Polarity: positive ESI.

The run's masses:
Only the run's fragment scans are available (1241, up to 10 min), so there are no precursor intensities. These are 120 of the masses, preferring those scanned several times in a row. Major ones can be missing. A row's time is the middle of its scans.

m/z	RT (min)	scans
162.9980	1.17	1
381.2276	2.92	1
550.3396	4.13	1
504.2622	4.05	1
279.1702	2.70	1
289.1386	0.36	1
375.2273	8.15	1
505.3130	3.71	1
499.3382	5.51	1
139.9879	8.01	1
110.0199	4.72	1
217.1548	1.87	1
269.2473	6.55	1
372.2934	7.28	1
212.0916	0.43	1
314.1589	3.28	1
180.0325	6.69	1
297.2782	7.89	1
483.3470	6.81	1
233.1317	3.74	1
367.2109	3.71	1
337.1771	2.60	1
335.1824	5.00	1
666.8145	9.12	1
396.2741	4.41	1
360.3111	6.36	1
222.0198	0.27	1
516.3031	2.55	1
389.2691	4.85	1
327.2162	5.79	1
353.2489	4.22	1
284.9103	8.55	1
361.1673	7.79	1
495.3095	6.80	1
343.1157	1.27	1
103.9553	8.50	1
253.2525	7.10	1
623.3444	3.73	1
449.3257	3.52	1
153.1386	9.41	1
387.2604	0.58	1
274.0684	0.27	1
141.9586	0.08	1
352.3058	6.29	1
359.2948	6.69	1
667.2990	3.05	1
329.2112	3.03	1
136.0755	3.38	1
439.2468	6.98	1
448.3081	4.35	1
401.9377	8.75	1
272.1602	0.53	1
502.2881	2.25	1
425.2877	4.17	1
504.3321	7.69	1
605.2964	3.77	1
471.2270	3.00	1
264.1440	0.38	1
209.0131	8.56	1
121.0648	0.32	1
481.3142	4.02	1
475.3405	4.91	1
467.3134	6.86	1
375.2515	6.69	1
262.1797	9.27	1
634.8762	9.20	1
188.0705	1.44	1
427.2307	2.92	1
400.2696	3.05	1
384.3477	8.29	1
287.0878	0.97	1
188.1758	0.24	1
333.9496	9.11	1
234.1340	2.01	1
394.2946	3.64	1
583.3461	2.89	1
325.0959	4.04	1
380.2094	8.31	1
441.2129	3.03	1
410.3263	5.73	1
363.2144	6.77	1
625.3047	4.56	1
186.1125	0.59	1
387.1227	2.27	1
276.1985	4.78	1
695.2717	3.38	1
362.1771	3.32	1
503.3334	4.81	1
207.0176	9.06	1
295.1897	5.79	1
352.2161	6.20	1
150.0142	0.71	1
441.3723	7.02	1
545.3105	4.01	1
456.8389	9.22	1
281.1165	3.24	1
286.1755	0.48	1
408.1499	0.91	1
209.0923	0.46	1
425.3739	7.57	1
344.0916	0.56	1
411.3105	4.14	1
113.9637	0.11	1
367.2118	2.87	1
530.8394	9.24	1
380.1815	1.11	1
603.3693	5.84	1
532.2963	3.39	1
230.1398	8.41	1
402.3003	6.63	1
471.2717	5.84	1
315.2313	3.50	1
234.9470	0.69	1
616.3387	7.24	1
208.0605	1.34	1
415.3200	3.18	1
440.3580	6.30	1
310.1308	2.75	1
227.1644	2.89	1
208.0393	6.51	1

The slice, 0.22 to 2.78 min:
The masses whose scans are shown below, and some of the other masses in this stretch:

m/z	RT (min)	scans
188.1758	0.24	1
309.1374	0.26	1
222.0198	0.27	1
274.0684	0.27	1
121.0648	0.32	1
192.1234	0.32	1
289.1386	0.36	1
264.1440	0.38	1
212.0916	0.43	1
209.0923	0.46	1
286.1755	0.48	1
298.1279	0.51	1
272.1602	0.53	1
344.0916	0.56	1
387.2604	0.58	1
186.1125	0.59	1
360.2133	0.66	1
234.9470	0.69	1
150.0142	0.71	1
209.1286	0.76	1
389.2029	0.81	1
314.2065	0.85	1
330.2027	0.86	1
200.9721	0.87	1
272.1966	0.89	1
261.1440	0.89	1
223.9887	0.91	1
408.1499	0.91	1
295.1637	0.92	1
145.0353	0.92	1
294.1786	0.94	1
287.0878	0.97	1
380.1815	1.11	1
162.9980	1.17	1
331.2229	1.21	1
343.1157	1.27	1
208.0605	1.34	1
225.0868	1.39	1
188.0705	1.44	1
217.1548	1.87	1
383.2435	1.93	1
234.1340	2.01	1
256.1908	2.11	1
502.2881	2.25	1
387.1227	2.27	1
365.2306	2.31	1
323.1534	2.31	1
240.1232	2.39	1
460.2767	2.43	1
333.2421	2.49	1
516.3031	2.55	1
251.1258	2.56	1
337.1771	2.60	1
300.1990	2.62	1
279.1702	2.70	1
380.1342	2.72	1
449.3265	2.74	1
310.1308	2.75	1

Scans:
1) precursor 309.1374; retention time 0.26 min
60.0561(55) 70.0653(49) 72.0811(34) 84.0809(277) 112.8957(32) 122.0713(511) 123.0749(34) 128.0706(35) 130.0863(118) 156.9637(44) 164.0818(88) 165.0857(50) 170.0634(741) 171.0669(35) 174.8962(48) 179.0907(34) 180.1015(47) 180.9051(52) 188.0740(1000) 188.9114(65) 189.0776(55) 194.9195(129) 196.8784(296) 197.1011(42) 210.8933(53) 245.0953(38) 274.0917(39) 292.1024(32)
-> Likely Cc1ncc(C[n+]2c(CCO)sc(CCO)c2C)c(N)n1 (C14H21N4O2S, [M]+).
Fragment ions: 188.0740: C8H14NO2S+; 180.1015: C10H14NO2+; 170.0634: C8H12NOS+; 164.0818: C8H10N3O+; 130.0863: C6H12NO2+; 122.0713: C6H8N3+ from *Cc1cnc(C)nc1N; 84.0809: C5H10N+; 70.0653: C4H8N+
Structure candidates for C14H21N4O2S [M]+, most likely first: Cc1ncc(C[n+]2c(CCO)sc(CCO)c2C)c(N)n1 0.71; other 0.29

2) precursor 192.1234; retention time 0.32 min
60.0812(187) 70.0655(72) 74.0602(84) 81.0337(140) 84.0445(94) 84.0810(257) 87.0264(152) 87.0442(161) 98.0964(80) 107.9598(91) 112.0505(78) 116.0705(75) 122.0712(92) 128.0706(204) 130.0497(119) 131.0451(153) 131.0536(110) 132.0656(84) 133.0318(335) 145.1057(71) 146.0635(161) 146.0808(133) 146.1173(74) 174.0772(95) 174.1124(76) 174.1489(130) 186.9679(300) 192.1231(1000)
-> Best ion formula, uncertain: C8H18NO4+.
Fragment ions: 192.1231: precursor; 174.1124: C8H16NO3+ loss of H2O; 146.1173: C7H16NO2+ loss of CH2O2; 146.0808: C6H12NO3+ loss of C2H6O; 132.0656: C5H10NO3+ loss of C3H8O; 130.0497: C5H8NO3+; 128.0706: C6H10NO2+; 116.0705: C5H10NO2+ loss of C3H8O2; 98.0964: C6H12N+ loss of C2H6O4; 87.0442: C4H7O2+; 84.0810: C5H10N+; 84.0445: C4H6NO+; 81.0337: C5H5O+; 74.0602: C3H8NO+; 70.0655: C4H8N+; 60.0812: C3H10N+

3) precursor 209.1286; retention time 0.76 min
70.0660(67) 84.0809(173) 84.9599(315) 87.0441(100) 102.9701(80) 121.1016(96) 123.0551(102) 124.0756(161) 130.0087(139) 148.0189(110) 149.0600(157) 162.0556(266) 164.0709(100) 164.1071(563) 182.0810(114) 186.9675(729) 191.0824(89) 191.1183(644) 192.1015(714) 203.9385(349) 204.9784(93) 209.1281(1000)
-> Ion formula C11H17N2O2+; adduct and structure open.
Fragment ions: 209.1281: precursor; 192.1015: C11H14NO2+ loss of NH3; 191.1183: C11H15N2O+ loss of H2O; 164.1071: C10H14NO+ loss of CH3NO; 164.0709: C9H10NO2+ loss of C2H7N; 149.0600: C9H9O2+ loss of C2H8N2; 124.0756: C7H10NO+ loss of C4H7NO; 123.0551: C6H7N2O+ loss of C5H10O; 121.1016: C9H13+ loss of C2H4N2O2; 87.0441: C4H7O2+; 84.0809: C5H10N+; 70.0660: C4H8N+

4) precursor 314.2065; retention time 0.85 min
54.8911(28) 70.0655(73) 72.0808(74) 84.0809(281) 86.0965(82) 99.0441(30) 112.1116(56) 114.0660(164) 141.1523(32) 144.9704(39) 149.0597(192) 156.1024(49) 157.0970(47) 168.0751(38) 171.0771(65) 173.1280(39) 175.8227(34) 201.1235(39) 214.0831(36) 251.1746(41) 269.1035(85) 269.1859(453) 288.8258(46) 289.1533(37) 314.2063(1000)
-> Best ion formula, uncertain: C15H28N3O4+. A better scan would help confirm this.
Fragment ions: 314.2063: precursor; 269.1859: C14H25N2O3+ loss of CH3NO; 251.1746: C14H23N2O2+ loss of CH5NO2; 214.0831: C8H12N3O4+; 201.1235: C9H17N2O3+; 173.1280: C8H17N2O2+; 171.0771: C7H11N2O3+; 157.0970: C7H13N2O2+; 156.1024: C8H14NO2+; 149.0597: C9H9O2+; 114.0660: C4H8N3O+; 112.1116: C7H14N+; 99.0441: C5H7O2+; 86.0965: C5H12N+; 84.0809: C5H10N+; 72.0808: C4H10N+; 70.0655: C4H8N+

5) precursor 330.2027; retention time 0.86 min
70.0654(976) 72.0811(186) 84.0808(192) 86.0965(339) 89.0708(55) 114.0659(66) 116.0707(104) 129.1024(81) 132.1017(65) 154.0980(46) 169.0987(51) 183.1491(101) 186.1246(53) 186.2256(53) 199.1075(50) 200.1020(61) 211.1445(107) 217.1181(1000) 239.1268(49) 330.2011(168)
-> [M+H]+ of C15H27N3O5; a weak lead is Ile-Pro-Thr, CCC(C)C(N)C(=O)N1CCCC1C(=O)NC(C(=O)O)C(C)O or something close to it.
Fragment ions: 330.2011: precursor; 217.1181: C9H17N2O4+; 211.1445: C11H19N2O2+; 199.1075: C9H15N2O3+; 186.1246: C8H16N3O2+; 183.1491: C10H19N2O+; 154.0980: C7H12N3O+; 132.1017: C6H14NO2+; 129.1024: C6H13N2O+; 116.0707: C5H10NO2+; 114.0659: C4H8N3O+; 89.0708: C3H9N2O+; 86.0965: C5H12N+; 84.0808: C5H10N+; 72.0811: C4H10N+; 70.0654: C4H8N+

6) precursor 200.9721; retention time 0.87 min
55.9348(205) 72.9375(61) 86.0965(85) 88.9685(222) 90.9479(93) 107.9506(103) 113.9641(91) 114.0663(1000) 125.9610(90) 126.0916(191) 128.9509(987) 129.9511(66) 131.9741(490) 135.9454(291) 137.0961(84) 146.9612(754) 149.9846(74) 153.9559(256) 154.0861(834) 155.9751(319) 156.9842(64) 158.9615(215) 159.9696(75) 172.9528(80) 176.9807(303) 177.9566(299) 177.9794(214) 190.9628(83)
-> Reads as inorganic or metal-containing ion.

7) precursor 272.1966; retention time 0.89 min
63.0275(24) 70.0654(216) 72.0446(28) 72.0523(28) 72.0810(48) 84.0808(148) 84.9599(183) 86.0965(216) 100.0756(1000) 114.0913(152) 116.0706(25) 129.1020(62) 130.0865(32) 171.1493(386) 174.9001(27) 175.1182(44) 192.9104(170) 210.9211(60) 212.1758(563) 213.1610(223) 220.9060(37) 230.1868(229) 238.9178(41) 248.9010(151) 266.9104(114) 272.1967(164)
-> [M+H]+ of C13H25N3O3; best candidate, uncertain: N-[4-[3-acetamidopropyl(acetyl)amino]butyl]acetamide, CC(=O)NCCCCN(CCCNC(C)=O)C(C)=O.
Fragment ions: 272.1967: precursor; 230.1868: C11H24N3O2+ loss of C2H2O; 212.1758: C11H22N3O+ loss of C2H4O2; 171.1493: C9H19N2O+; 129.1020: C6H13N2O+; 114.0913: C6H12NO+; 100.0756: C5H10NO+; 86.0965: C5H12N+; 84.0808: C5H10N+; 72.0810: C4H10N+; 70.0654: C4H8N+
Structure candidates for C13H25N3O3 [M+H]+, most likely first: N-[4-[3-acetamidopropyl(acetyl)amino]butyl]acetamide, CC(=O)NCCCCN(CCCNC(C)=O)C(C)=O 0.56; other 0.44

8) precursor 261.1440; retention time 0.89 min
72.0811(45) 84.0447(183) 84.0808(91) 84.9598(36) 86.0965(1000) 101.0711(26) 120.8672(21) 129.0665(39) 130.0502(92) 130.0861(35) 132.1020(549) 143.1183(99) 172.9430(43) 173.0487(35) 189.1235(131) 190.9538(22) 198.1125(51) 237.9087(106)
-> Likely gamma-Glutamylleucine, CC(C)CC(NC(=O)CCC(N)C(=O)O)C(=O)O or a close isomer (C11H20N2O5, [M+H]+).
Fragment ions: 198.1125: C10H16NO3+ loss of CH5NO2; 189.1235: C8H17N2O3+ loss of C3H4O2; 143.1183: C7H15N2O+; 132.1020: C6H14NO2+; 130.0502: C5H8NO3+; 86.0965: C5H12N+; 84.0808: C5H10N+; 84.0447: C4H6NO+; 72.0811: C4H10N+
Structure candidates for C11H20N2O5 [M+H]+, most likely first: gamma-Glutamylleucine, CC(C)CC(NC(=O)CCC(N)C(=O)O)C(=O)O 0.18; gamma-Glu-Ile, CCC(C)C(NC(=O)CCC(N)C(=O)O)C(=O)O 0.17; other 0.65

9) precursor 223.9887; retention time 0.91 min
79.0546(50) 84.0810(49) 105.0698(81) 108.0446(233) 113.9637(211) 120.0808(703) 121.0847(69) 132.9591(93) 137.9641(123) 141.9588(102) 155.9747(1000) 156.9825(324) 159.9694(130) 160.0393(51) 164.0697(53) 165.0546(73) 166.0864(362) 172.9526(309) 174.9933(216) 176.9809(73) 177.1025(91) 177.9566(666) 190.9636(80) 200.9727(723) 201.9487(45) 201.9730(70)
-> Reads as inorganic or metal-containing ion.

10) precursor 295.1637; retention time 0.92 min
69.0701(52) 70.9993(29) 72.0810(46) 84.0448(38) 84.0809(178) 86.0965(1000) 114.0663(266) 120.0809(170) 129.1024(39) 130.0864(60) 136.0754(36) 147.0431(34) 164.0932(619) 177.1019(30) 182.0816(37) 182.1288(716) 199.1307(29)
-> Likely formula C15H22N2O4 ([M+H]+, ion C15H23N2O4+).

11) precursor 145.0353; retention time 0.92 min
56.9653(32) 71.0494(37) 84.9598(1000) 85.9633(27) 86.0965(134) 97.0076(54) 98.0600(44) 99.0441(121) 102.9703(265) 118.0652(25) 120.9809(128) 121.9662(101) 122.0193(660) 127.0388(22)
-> Fragments with one fitting formula: 99.0441 C5H7O2+. No confident formula. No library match.

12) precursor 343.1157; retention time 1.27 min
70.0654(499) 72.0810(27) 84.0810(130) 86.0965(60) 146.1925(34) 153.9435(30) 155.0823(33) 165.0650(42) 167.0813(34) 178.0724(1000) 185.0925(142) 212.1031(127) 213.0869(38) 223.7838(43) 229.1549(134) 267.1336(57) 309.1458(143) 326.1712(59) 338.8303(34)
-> Fragments with one fitting formula: 86.0965 C5H12N+, 84.0810 C5H10N+, 70.0654 C4H8N+. No confident formula. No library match.

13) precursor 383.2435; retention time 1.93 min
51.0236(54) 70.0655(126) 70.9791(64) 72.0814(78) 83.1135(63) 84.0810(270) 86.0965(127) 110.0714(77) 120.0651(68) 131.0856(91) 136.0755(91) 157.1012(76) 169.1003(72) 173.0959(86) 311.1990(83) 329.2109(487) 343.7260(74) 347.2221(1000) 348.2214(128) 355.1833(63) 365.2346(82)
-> Neutral losses: 2 H2O to 347.2221. Candidate ion formulas, none certain: C22H31N4O2+ 0.80. The first would be C22H30N4O2 as [M+H]+. Under C22H31N4O2+: fragment formulas: 365.2346 C22H29N4O+, 347.2221 C22H27N4+, 173.0959 C12H13O+, 157.1012 C12H13+, 136.0755 C8H10NO+, 131.0856 C10H11+, 110.0714 C5H8N3+, 86.0965 C5H12N+, 84.0810 C5H10N+, 72.0814 C4H10N+, 70.0655 C4H8N+, 51.0236 C4H3+. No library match.

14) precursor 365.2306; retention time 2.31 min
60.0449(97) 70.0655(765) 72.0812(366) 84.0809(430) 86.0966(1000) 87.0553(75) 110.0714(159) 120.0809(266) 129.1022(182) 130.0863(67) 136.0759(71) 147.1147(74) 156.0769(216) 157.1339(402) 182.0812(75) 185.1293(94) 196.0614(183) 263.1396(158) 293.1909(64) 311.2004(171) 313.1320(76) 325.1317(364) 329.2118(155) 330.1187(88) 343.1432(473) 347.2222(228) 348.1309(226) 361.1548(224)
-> Neutral losses: 3 H2O to 311.2004. Fragments with one fitting formula: 157.1339 C8H17N2O+, 156.0769 C6H10N3O2+, 136.0759 C8H10NO+, 130.0863 C6H12NO2+, 129.1022 C6H13N2O+, 120.0809 C8H10N+, 110.0714 C5H8N3+, 87.0553 C3H7N2O+, 86.0966 C5H12N+, 84.0809 C5H10N+, 72.0812 C4H10N+, 70.0655 C4H8N+, 60.0449 C2H6NO+. No confident formula. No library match.

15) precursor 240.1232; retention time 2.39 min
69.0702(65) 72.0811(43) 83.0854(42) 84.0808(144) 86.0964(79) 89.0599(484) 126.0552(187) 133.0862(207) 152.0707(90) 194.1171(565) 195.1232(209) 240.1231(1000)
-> Likely formula C12H17NO4 ([M+H]+, ion C12H18NO4+). A better scan would help confirm this.
Fragment ions: 240.1231: precursor; 194.1171: C11H16NO2+ loss of CH2O2; 152.0707: C8H10NO2+ loss of C4H8O2; 133.0862: C6H13O3+; 126.0552: C6H8NO2+; 89.0599: C4H9O2+; 86.0964: C5H12N+; 84.0808: C5H10N+; 83.0854: C6H11+; 72.0811: C4H10N+; 69.0702: C5H9+

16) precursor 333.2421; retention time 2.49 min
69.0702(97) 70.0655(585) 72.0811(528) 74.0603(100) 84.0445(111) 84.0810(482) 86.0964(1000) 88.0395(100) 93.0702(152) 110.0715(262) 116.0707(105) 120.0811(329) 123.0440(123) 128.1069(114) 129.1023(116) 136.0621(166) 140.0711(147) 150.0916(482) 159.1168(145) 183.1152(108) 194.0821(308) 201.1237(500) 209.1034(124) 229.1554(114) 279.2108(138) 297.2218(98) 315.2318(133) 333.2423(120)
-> Neutral losses: H2O to 315.2318, 3 H2O to 279.2108. Fragments with one fitting formula: 159.1168 C12H15+, 129.1023 C6H13N2O+, 128.1069 C7H14NO+, 123.0440 C7H7O2+, 120.0811 C8H10N+, 116.0707 C5H10NO2+, 110.0715 C5H8N3+, 93.0702 C7H9+, 88.0395 C3H6NO2+, 86.0964 C5H12N+, 84.0810 C5H10N+, 84.0445 C4H6NO+, 74.0603 C3H8NO+, 72.0811 C4H10N+, 70.0655 C4H8N+, 69.0702 C5H9+. No confident formula. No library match.

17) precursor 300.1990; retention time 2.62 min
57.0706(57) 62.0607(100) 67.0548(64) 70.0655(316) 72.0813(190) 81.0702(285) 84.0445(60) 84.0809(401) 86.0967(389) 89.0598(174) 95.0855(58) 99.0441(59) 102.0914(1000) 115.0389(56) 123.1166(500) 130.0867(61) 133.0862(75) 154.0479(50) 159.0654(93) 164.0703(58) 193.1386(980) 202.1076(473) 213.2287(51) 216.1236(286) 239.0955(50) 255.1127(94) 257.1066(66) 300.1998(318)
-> Fragments with one fitting formula: 130.0867 C6H12NO2+, 123.1166 C9H15+, 102.0914 C5H12NO+, 99.0441 C5H7O2+, 95.0855 C7H11+, 89.0598 C4H9O2+, 86.0967 C5H12N+, 84.0809 C5H10N+, 84.0445 C4H6NO+, 81.0702 C6H9+, 72.0813 C4H10N+, 70.0655 C4H8N+, 67.0548 C5H7+, 62.0607 C2H8NO+, 57.0706 C4H9+. No confident formula. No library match.

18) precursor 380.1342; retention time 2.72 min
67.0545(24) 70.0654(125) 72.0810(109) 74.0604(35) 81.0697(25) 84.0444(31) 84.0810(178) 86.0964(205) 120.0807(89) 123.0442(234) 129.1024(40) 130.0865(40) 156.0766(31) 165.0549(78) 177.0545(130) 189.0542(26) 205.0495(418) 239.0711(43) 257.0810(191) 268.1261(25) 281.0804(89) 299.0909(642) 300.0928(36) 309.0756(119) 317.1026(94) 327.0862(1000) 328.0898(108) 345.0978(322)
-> Ion formula C18H22NO8+; adduct and structure open.
Fragment ions: 345.0978: C18H17O7+ loss of H2O + NH3; 327.0862: C18H15O6+ loss of 2 H2O + NH3; 317.1026: C17H17O6+ loss of CH5NO2; 309.0756: C18H13O5+; 299.0909: C17H15O5+; 281.0804: C17H13O4+; 257.0810: C15H13O4+; 239.0711: C15H11O3+; 205.0495: C11H9O4+; 177.0545: C10H9O3+; 165.0549: C9H9O3+; 123.0442: C7H7O2+

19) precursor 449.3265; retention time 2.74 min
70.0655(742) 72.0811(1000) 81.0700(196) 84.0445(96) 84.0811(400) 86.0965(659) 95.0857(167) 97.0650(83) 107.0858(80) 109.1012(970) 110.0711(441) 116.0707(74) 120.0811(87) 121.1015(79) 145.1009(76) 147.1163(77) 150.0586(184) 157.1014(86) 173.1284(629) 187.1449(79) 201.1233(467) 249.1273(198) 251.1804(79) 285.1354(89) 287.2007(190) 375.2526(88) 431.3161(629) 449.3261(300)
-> Neutral losses: H2O to 431.3161. Fragments with one fitting formula: 157.1014 C12H13+, 147.1163 C11H15+, 145.1009 C11H13+, 121.1015 C9H13+, 120.0811 C8H10N+, 116.0707 C5H10NO2+, 110.0711 C5H8N3+, 109.1012 C8H13+, 107.0858 C8H11+, 97.0650 C6H9O+, 95.0857 C7H11+, 86.0965 C5H12N+, 84.0811 C5H10N+, 84.0445 C4H6NO+, 81.0700 C6H9+, 72.0811 C4H10N+, 70.0655 C4H8N+. Candidate ion formulas, none certain: C28H41N4O+ 0.08. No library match.

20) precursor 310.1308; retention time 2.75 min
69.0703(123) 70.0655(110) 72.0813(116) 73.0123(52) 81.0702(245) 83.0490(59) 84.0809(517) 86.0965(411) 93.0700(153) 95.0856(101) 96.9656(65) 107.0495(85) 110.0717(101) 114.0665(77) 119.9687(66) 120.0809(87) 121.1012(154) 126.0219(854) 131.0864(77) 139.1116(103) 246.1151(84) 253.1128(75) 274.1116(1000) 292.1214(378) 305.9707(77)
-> Likely formula C12H23NO6S ([M+H]+, ion C12H24NO6S+).
Fragment ions: 292.1214: C12H22NO5S+ loss of H2O; 274.1116: C12H20NO4S+ loss of 2 H2O; 246.1151: C11H20NO3S+ loss of CH2O2 + H2O; 139.1116: C9H15O+; 131.0864: C10H11+; 126.0219: C2H8NO3S+; 121.1012: C9H13+; 120.0809: C8H10N+; 107.0495: C7H7O+; 95.0856: C7H11+; 93.0700: C7H9+; 86.0965: C5H12N+; 84.0809: C5H10N+; 83.0490: C5H7O+; 81.0702: C6H9+; 72.0813: C4H10N+; 70.0655: C4H8N+; 69.0703: C5H9+
Structure candidates for C12H23NO6S [M+H]+, most likely first: O=C(O)CCCCCCCCC(=O)NCCS(=O)(=O)O (in silico) 0.22; other 0.78

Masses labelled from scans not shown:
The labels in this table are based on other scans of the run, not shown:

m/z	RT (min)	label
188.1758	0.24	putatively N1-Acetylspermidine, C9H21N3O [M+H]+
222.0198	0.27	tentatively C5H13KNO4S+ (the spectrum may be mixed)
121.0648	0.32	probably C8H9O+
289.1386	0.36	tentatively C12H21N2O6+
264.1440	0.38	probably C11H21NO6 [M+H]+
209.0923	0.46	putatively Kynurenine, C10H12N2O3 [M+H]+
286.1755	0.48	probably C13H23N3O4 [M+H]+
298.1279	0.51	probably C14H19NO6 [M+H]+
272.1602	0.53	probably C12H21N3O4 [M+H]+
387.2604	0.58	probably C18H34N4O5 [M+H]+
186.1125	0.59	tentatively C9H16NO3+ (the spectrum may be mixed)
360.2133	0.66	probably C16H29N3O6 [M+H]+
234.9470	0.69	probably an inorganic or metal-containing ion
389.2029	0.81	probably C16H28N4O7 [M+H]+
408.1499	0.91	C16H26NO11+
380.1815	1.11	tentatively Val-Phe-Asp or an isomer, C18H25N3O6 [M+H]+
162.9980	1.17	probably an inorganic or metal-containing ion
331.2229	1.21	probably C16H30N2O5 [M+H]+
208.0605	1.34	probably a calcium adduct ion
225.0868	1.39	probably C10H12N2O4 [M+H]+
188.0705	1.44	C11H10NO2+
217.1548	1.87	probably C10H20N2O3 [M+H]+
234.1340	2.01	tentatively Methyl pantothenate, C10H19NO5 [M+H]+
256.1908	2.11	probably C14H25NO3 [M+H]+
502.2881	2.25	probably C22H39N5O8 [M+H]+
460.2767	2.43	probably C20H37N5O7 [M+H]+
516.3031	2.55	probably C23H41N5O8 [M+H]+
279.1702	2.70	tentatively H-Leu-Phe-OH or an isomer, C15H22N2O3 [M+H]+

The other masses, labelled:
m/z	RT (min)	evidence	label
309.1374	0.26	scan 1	likely Cc1ncc(C[n+]2c(CCO)sc(CCO)c2C)c(N)n1, C14H21N4O2S [M]+
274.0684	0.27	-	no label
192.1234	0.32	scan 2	tentatively C8H18NO4+
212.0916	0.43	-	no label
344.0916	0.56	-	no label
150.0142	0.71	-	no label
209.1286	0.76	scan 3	C11H17N2O2+
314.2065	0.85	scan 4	tentatively C15H28N3O4+
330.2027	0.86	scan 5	tentatively Ile-Pro-Thr or an isomer, C15H27N3O5 [M+H]+
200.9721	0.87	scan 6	probably an inorganic or metal-containing ion
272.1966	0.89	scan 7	tentatively N-[4-[3-acetamidopropyl(acetyl)amino]butyl]acetamide, C13H25N3O3 [M+H]+
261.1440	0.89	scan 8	likely gamma-Glutamylleucine or an isomer, C11H20N2O5 [M+H]+
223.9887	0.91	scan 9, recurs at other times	probably an inorganic or metal-containing ion (perhaps background, or a peak's tail)
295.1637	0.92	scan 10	probably C15H22N2O4 [M+H]+
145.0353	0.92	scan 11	no label
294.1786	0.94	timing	probably [M+Na]+ of the molecule that gives 272.1966 (C13H25N3O3)
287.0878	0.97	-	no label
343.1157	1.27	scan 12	no label
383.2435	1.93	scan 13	no label
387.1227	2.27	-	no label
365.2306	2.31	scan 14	no label
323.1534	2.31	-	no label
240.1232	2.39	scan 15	probably C12H17NO4 [M+H]+
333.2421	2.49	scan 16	no label
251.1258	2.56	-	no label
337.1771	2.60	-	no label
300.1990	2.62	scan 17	no label
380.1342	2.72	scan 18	C18H22NO8+
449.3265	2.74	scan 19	no label
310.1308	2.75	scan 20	probably C12H23NO6S [M+H]+

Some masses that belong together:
- At 0.89 min, 2 masses probably come from one molecule, tentatively N-[4-[3-acetamidopropyl(acetyl)amino]butyl]acetamide (C13H25N3O3): 272.1966 [M+H]+ and 294.1786 [M+Na]+.